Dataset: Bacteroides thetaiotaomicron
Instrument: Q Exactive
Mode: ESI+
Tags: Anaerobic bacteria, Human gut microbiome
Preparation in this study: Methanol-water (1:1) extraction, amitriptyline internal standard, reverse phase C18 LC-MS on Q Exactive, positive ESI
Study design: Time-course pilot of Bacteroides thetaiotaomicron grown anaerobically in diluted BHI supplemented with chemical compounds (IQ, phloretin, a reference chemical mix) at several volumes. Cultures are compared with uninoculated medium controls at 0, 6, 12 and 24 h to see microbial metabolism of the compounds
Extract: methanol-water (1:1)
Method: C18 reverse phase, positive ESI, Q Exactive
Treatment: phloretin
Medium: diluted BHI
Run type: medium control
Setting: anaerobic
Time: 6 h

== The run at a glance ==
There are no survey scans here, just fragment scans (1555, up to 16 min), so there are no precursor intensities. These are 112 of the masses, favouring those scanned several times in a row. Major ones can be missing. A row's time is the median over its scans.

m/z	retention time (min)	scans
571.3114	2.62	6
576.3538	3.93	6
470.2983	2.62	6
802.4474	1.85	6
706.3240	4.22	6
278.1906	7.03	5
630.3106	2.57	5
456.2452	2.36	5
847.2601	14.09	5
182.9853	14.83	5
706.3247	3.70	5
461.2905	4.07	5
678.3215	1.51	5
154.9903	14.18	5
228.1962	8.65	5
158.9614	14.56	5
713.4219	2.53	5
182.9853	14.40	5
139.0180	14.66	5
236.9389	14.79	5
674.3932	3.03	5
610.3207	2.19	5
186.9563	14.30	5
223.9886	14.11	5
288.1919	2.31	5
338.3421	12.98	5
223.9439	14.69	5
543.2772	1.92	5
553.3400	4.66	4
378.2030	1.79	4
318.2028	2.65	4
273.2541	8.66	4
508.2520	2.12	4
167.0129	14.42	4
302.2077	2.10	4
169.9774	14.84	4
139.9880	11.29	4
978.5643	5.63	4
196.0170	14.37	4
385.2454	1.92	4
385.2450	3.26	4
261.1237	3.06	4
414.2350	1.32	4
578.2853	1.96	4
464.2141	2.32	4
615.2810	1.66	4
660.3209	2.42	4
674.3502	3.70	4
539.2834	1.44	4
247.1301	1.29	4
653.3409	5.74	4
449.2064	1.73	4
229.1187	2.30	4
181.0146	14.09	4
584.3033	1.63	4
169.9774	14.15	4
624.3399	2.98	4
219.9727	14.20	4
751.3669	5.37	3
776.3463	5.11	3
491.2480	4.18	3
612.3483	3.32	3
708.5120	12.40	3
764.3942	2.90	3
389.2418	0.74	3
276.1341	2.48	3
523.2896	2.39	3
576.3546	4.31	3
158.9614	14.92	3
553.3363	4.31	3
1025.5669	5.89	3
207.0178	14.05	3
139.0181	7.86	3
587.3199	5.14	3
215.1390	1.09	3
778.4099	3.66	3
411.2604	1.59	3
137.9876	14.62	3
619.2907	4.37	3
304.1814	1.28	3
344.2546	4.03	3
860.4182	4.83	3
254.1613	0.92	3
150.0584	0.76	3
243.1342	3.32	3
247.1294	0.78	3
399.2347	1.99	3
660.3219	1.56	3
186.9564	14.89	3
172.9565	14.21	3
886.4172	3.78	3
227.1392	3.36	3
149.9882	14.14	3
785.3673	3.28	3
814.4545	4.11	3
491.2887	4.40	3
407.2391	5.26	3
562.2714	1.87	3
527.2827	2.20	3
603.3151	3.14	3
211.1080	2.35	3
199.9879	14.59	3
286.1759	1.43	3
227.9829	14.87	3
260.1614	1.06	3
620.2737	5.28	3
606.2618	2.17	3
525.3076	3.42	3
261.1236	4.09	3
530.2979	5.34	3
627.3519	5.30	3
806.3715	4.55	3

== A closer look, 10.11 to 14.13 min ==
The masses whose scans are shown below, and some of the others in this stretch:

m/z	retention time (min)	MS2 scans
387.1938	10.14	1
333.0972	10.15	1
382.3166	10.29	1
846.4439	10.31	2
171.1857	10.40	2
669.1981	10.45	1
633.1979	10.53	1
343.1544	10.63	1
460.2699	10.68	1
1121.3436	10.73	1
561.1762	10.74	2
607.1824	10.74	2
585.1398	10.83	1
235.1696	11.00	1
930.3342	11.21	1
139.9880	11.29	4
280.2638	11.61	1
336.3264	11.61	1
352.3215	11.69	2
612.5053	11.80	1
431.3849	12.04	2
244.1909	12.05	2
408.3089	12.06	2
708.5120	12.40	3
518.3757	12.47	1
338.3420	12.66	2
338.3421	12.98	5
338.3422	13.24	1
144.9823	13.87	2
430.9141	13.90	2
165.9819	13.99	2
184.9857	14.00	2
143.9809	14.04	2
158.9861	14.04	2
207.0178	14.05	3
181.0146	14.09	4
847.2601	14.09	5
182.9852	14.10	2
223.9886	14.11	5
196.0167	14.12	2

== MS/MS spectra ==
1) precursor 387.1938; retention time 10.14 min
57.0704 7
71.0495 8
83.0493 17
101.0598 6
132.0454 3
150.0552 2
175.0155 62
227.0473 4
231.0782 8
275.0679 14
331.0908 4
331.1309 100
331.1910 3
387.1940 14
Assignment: Ion formula probably C21H27N2O5+. A better scan would help confirm this.

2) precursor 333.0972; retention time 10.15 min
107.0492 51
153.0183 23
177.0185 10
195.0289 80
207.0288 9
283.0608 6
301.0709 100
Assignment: Ion C17H17O7+, likely [M+H]+ of C17H16O7; structure open.
Annotated peaks:
m/z 107.0492 C7H7O+
m/z 153.0183 C7H5O4+
m/z 177.0185 C9H5O4+
m/z 195.0289 C9H7O5+
m/z 207.0288 C10H7O5+
m/z 283.0608 C16H11O5+
m/z 301.0709 C16H13O6+

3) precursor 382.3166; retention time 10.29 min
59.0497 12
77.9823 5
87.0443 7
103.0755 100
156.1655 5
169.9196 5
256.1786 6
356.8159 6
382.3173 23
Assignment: Ion formula probably C19H44NO6+.
Chance of each structure for C19H40O6 [M+NH4]+:
CCCCCCCCOCCOCCOCCOCCOCCOC: 0.40
none of these: 0.60
Annotated peaks:
m/z 59.0497 C3H7O+
m/z 87.0443 C4H7O2+
m/z 103.0755 C5H11O2+
m/z 382.3173 precursor

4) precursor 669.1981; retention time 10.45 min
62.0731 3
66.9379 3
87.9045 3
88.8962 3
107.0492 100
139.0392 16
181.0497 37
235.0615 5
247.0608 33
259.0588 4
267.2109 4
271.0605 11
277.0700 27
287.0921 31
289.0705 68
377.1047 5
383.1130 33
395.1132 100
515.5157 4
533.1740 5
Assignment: By mass alone: 139.0392 C7H7O3+, 107.0492 C7H7O+.

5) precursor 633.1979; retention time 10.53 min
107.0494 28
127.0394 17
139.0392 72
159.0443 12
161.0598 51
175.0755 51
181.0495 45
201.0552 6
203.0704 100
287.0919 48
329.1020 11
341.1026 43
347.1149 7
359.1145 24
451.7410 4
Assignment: Ion C34H33O12+, likely [M+H]+ of C34H32O12; structure open.
Annotated peaks:
m/z 107.0494 C7H7O+
m/z 127.0394 C6H7O3+
m/z 139.0392 C7H7O3+
m/z 159.0443 C10H7O2+
m/z 161.0598 C10H9O2+
m/z 175.0755 C11H11O2+
m/z 181.0495 C9H9O4+
m/z 201.0552 C12H9O3+
m/z 203.0704 C12H11O3+
m/z 287.0919 C16H15O5+
m/z 329.1020 C18H17O6+
m/z 341.1026 C19H17O6+

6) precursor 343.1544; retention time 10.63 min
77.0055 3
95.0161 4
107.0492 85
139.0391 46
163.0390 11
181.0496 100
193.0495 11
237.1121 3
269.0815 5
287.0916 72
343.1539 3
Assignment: Composition C20H23O5+; not identified further. Class: Linear 1,3-diarylpropanoids.
Annotated peaks:
m/z 107.0492 C7H7O+
m/z 139.0391 C7H7O3+
m/z 163.0390 C9H7O3+
m/z 181.0496 C9H9O4+
m/z 193.0495 C10H9O4+
m/z 269.0815 C16H13O4+
m/z 287.0916 C16H15O5+
m/z 343.1539 precursor

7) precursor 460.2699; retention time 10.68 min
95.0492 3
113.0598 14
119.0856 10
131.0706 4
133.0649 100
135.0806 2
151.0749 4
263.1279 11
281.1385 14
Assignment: Ion formula probably C26H38NO6+.
Annotated peaks:
m/z 113.0598 C6H9O2+
m/z 119.0856 C9H11+
m/z 131.0706 C6H11O3+
m/z 133.0649 C9H9O+
m/z 151.0749 C9H11O2+
m/z 263.1279 C15H19O4+
m/z 281.1385 C15H21O5+

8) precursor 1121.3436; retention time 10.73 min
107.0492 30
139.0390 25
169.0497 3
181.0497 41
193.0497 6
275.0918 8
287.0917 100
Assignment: Ion C62H57O20+, likely [2M+H]+ of C31H28O10; structure open. This ion alone may not settle the call.
Annotated peaks:
m/z 107.0492 C7H7O+
m/z 139.0390 C7H7O3+
m/z 181.0497 C9H9O4+
m/z 193.0497 C10H9O4+
m/z 275.0918 C15H15O5+
m/z 287.0917 C16H15O5+

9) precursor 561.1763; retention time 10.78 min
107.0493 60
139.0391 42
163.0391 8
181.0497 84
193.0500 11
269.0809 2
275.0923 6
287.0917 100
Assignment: Comes out with scan 8, and together they fit one molecule, C31H28O10, as [2M+H]+ there and [M+H]+ here. [M+H]+ of C31H28O10; best candidate, uncertain: O=C(CCc1ccc(O)cc1)c1c(O)cc(O)c(Cc2c(O)cc(O)c(C(=O)CCc3ccc(O)cc3)c2O)c1O. Class: Diarylheptanoids.
Chance of each structure for C31H28O10 [M+H]+:
O=C(CCc1ccc(O)cc1)c1c(O)cc(O)c(Cc2c(O)cc(O)c(C(=O)CCc3ccc(O)cc3)c2O)c1O: 0.68
none of these: 0.32
Annotated peaks:
m/z 107.0493 C7H7O+
m/z 139.0391 C7H7O3+
m/z 163.0391 C9H7O3+
m/z 181.0497 C9H9O4+
m/z 193.0500 C10H9O4+
m/z 275.0923 C15H15O5+
m/z 287.0917 C16H15O5+

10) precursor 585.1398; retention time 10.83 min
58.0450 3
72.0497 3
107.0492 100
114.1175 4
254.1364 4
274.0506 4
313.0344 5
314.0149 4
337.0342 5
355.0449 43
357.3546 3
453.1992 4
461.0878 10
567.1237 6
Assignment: Composition C32H25O11+; not identified further.
Annotated peaks:
m/z 107.0492 C7H7O+
m/z 313.0344 C16H9O7+
m/z 355.0449 C18H11O8+
m/z 461.0878 C25H17O9+

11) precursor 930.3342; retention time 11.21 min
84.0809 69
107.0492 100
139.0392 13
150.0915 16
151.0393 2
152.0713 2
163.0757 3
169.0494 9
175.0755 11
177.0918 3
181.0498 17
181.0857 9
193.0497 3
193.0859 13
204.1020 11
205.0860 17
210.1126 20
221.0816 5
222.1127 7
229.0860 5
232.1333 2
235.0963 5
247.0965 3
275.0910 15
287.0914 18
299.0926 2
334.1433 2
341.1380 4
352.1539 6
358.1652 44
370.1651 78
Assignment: By mass alone: 150.0915 C9H12NO+, 139.0392 C7H7O3+, 107.0492 C7H7O+, 84.0809 C5H10N+. Commonly read as 84.0809 (lysine or pipecolate immonium), though other structures fit.

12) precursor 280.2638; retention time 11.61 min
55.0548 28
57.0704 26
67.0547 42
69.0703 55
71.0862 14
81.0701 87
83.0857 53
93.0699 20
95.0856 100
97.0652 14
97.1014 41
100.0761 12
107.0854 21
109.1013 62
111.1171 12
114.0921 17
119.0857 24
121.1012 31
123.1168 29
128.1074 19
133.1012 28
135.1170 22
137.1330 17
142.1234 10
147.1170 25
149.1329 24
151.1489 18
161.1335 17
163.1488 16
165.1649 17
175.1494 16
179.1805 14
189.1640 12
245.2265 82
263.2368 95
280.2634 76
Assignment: A weak lead: FA 18:2 amide, C18H33NO, [M+H]+.
Annotated peaks:
m/z 55.0548 C4H7+
m/z 57.0704 C4H9+
m/z 67.0547 C5H7+
m/z 69.0703 C5H9+
m/z 71.0862 C5H11+
m/z 81.0701 C6H9+
m/z 83.0857 C6H11+
m/z 93.0699 C7H9+
m/z 95.0856 C7H11+
m/z 97.0652 C6H9O+
m/z 97.1014 C7H13+
m/z 100.0761 C5H10NO+
m/z 107.0854 C8H11+
m/z 109.1013 C8H13+
m/z 111.1171 C8H15+
m/z 114.0921 C6H12NO+
m/z 119.0857 C9H11+
m/z 121.1012 C9H13+
m/z 123.1168 C9H15+
m/z 128.1074 C7H14NO+
m/z 133.1012 C10H13+
m/z 135.1170 C10H15+
m/z 137.1330 C10H17+
m/z 142.1234 C8H16NO+
m/z 147.1170 C11H15+
m/z 149.1329 C11H17+
m/z 151.1489 C11H19+
m/z 163.1488 C12H19+
m/z 179.1805 C13H23+
m/z 245.2265 C18H29+
m/z 263.2368 C18H31O+
m/z 280.2634 precursor

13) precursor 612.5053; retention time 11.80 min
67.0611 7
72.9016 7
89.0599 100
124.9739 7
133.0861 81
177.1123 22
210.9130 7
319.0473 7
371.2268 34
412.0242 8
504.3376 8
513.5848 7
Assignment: Ion C32H70NO9+, likely [M+NH4]+ of C32H66O9; structure open.
Chance of each structure for C32H66O9 [M+NH4]+:
CCCCCCCCCCCCCCCCOCCOCCOCCOCCOCCOCCOCCOCCO: 0.49
CCCCCCCCCCCCCCC(C)OCCOCCOCCOCCOCCOCCOCCOCCO (in silico): 0.03
none of these: 0.48
Annotated peaks:
m/z 371.2268 C16H35O9+

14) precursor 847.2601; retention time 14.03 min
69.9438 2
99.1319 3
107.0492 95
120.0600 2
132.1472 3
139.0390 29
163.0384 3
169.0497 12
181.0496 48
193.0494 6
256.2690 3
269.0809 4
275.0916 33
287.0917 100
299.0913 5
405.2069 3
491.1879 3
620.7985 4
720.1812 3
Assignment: By mass alone: 169.0497 C8H9O4+, 139.0390 C7H7O3+, 107.0492 C7H7O+.

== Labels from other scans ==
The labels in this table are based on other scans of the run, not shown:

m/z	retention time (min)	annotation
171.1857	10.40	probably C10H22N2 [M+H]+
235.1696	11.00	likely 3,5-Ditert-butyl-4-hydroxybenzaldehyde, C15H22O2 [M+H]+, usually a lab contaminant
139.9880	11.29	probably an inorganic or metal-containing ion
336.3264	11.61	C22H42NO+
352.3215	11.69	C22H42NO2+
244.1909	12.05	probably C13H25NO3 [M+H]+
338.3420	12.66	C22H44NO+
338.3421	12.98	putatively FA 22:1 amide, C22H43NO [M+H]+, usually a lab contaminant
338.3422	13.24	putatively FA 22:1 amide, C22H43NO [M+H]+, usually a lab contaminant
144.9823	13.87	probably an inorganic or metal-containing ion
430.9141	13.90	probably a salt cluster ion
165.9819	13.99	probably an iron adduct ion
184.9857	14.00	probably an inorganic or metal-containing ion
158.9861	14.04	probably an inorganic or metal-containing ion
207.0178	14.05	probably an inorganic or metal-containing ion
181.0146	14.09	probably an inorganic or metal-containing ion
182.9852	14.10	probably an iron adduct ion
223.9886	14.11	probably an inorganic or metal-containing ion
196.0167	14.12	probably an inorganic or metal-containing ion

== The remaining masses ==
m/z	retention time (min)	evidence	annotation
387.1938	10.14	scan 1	tentatively C21H27N2O5+
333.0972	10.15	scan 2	probably C17H16O7 [M+H]+
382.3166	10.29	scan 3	tentatively C19H44NO6+
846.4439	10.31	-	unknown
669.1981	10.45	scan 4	unknown
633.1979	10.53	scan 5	probably C34H32O12 [M+H]+
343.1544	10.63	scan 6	C20H23O5+
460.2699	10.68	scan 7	tentatively C26H38NO6+
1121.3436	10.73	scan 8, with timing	probably [2M+H]+ of the molecule that gives 561.1762 (C31H28O10)
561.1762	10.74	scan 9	tentatively O=C(CCc1ccc(O)cc1)c1c(O)cc(O)c(Cc2c(O)cc(O)c(C(=O)CCc3ccc(O)cc3)c2O)c1O, C31H28O10 [M+H]+
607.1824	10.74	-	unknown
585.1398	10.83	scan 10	C32H25O11+
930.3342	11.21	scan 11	unknown
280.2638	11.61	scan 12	tentatively FA 18:2 amide, C18H33NO [M+H]+
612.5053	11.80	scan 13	probably C32H66O9 [M+NH4]+, in a PEG-type series, so probably a contaminant
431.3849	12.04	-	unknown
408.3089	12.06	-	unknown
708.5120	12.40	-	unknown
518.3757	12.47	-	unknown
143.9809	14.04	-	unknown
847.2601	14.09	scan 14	unknown

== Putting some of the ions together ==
- At 10.74 min, 2 masses probably come from one molecule, tentatively O=C(CCc1ccc(O)cc1)c1c(O)cc(O)c(Cc2c(O)cc(O)c(C(=O)CCc3ccc(O)cc3)c2O)c1O (C31H28O10): 561.1762 [M+H]+ and 1121.3436 [2M+H]+.